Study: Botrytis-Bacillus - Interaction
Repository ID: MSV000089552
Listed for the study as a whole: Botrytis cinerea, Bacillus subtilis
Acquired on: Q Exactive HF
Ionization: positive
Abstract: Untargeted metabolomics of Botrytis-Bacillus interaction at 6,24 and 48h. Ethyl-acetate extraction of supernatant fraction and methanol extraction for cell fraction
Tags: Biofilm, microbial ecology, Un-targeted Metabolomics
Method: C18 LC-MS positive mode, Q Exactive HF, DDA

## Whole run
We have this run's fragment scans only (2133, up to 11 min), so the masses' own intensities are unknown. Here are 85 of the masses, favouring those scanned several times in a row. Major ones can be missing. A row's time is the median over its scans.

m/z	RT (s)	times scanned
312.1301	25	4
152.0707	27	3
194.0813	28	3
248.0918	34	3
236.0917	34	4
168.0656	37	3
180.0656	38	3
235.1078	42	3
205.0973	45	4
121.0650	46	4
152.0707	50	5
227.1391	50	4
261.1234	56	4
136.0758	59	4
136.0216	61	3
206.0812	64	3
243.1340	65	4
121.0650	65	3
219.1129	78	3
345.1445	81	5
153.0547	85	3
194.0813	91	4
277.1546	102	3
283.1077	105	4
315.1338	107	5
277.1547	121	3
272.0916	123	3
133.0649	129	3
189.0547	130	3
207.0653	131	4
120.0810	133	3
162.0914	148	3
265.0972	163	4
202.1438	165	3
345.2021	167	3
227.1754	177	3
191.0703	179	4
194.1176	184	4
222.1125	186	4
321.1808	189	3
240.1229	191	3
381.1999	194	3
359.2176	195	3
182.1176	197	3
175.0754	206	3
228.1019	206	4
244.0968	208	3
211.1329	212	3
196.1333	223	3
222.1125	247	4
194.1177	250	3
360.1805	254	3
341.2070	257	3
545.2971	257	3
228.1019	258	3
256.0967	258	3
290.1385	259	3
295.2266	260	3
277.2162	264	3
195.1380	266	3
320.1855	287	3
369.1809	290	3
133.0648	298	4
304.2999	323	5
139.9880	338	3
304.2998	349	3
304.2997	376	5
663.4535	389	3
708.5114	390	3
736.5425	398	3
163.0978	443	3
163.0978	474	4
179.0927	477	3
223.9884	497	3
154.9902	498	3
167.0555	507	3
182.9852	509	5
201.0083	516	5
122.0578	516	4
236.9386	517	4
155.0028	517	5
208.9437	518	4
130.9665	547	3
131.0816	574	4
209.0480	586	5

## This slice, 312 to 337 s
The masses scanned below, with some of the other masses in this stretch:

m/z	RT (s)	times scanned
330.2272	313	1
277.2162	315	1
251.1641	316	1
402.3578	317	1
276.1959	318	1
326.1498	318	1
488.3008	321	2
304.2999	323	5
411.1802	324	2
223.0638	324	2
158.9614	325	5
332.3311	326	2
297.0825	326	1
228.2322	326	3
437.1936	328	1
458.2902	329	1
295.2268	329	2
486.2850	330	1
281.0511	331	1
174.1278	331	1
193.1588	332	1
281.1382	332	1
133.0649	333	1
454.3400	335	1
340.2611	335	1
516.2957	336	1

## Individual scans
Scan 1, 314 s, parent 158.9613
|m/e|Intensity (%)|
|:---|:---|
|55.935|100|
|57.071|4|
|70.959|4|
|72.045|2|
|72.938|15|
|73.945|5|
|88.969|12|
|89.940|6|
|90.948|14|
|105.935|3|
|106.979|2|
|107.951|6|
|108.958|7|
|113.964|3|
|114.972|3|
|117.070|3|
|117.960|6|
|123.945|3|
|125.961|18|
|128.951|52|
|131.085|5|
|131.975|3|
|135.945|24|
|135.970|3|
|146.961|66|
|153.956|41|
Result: Likely salt cluster ion.

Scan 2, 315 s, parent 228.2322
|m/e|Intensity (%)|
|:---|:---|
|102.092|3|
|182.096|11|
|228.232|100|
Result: Ion formula probably C14H30NO+. This scan alone may not settle the call.

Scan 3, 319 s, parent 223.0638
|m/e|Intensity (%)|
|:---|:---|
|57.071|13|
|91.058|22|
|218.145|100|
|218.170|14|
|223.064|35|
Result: Likely metal adduct ion. This scan alone may not settle the call.

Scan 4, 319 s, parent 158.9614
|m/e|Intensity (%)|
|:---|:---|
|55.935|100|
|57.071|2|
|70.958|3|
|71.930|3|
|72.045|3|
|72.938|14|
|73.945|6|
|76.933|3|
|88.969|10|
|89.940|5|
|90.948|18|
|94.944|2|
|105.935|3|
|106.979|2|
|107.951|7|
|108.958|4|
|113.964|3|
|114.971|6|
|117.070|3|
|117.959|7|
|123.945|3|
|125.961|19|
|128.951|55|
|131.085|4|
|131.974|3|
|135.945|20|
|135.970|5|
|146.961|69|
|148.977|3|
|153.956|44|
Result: Likely salt cluster ion.

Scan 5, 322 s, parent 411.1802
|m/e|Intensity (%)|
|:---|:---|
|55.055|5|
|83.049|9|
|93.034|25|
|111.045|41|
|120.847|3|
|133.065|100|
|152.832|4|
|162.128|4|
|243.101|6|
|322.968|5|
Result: C24H27O6+; most likely C24H26O6 as [M+H]+. No structure assigned.
Candidates for C24H26O6 [M+H]+, with the chance of each: 49% CCc1ccc(C(=O)OC2COC3C(OC(=O)c4ccc(CC)cc4)COC23)cc1; 51% none of these
Peak assignments: 133.065 C9H9O+; 111.045 C6H7O2+; 93.034 C6H5O+; 83.049 C5H7O+; 55.055 C4H7+

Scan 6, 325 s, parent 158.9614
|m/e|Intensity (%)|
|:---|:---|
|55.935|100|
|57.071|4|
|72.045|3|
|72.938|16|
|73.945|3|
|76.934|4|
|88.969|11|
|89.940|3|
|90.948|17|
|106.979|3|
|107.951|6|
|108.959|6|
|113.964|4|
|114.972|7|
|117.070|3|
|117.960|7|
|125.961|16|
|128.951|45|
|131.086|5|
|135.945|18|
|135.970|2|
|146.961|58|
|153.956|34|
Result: Likely salt cluster ion.

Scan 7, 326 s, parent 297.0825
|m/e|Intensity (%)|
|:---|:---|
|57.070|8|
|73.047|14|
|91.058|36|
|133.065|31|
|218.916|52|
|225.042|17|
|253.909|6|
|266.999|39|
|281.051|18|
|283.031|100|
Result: Likely metal adduct ion.

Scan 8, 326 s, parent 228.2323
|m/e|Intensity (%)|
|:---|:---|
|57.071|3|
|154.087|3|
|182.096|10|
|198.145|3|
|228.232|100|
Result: Composition C14H30NO+; not identified further. This scan alone may not settle the call.

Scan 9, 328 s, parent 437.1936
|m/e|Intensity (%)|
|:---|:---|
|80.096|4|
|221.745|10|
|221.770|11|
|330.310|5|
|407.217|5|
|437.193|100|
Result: Ion formula probably C24H30NaO6+. This scan alone may not settle the call.

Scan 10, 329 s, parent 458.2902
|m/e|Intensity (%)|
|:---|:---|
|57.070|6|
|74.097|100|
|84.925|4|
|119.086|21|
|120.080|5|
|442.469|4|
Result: C27H40NO5+; most likely C27H39NO5 as [M+H]+. No structure assigned. This scan alone may not settle the call.
Candidates for C27H39NO5 [M+H]+, with the chance of each: 30% CCN(CC)Cc1cc(C2CCC3(CC2)OOC2(OO3)C3CC4CC(C3)CC2C4)ccc1O; 70% none of these
Peak assignments: 119.086 C9H11+; 74.097 C4H12N+; 57.070 C4H9+

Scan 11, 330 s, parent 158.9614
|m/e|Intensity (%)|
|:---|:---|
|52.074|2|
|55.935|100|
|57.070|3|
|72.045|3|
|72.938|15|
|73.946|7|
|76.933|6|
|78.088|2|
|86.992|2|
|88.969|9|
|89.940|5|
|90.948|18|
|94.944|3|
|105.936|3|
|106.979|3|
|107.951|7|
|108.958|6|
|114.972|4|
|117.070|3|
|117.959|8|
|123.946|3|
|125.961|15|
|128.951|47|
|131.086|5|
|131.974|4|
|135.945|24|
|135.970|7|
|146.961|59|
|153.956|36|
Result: Likely salt cluster ion.

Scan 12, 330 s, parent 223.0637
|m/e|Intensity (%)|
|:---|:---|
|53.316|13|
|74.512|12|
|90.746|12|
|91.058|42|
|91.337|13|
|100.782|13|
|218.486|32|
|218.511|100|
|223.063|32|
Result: Likely metal adduct ion. This scan alone may not settle the call.

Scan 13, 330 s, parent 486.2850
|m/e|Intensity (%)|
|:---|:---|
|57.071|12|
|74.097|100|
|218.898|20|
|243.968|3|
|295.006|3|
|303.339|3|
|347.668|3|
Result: By mass alone: 74.097 C4H12N+. Formula candidates: C28H40NO6+, score 0.24. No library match.

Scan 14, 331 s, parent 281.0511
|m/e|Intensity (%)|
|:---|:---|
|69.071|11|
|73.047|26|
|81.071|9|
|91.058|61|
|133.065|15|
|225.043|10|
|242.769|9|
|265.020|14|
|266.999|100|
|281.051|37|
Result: Likely siloxane background ion.

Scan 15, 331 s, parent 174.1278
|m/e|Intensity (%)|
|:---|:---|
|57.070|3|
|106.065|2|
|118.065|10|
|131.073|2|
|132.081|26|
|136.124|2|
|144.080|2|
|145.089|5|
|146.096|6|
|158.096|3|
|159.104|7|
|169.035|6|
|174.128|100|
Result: [M+H]+ of C12H15N, probably 2,2,4-Trimethyl-1,2-dihydroquinoline, CC1=CC(C)(C)Nc2ccccc21. Likely class: Quinolines and derivatives.
Candidates for C12H15N [M+H]+, with the chance of each: 86% 2,2,4-Trimethyl-1,2-dihydroquinoline, CC1=CC(C)(C)Nc2ccccc21; 14% none of these
Peak assignments: 174.128 C12H16N+ precursor; 159.104 C11H13N+•; 158.096 C11H12N+ (loss of CH4); 146.096 C10H12N+ (loss of C2H4); 145.089 C10H11N+•; 132.081 C9H10N+ (loss of C3H6); 118.065 C8H8N+ (loss of C4H8); 106.065 C7H8N+ (loss of C5H8); 57.070 C4H9+ (loss of C8H7N)

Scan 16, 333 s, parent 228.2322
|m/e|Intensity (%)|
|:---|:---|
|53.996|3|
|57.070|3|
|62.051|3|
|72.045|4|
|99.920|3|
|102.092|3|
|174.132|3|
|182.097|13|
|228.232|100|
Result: Ion formula probably C14H30NO+.

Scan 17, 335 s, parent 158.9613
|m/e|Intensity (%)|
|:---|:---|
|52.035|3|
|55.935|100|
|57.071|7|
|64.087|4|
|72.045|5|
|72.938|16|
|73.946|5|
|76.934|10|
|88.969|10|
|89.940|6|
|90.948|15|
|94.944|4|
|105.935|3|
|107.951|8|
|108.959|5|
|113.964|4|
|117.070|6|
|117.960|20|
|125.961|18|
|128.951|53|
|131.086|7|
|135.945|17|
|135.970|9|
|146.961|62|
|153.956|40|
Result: Likely salt cluster ion.

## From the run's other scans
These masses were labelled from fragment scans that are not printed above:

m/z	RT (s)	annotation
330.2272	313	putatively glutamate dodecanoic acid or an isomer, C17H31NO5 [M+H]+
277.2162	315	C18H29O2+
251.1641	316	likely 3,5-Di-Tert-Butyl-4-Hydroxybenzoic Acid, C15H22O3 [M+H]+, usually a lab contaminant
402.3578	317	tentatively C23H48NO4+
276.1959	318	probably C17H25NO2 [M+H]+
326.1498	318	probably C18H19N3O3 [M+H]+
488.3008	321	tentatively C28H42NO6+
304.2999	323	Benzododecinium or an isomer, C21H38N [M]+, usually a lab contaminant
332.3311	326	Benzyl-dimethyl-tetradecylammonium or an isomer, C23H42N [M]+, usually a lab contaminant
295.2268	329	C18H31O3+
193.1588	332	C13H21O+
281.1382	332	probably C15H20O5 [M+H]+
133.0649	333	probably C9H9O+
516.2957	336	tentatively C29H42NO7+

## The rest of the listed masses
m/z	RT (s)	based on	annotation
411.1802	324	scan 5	probably C24H26O6 [M+H]+
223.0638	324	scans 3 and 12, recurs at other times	probably a metal adduct ion (perhaps background, or a peak's tail)
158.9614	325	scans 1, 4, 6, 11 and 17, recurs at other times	probably a salt cluster ion (perhaps background, or a peak's tail)
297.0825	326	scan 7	probably a metal adduct ion
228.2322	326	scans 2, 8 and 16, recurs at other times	tentatively C14H30NO+ (perhaps background, or a peak's tail)
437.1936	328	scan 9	tentatively C24H30NaO6+
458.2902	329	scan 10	probably C27H39NO5 [M+H]+
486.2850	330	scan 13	unknown
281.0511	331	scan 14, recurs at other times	probably a siloxane background ion (perhaps background, or a peak's tail)
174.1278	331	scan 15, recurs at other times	likely 2,2,4-Trimethyl-1,2-dihydroquinoline, C12H15N [M+H]+, usually a lab contaminant (perhaps background, or a peak's tail)
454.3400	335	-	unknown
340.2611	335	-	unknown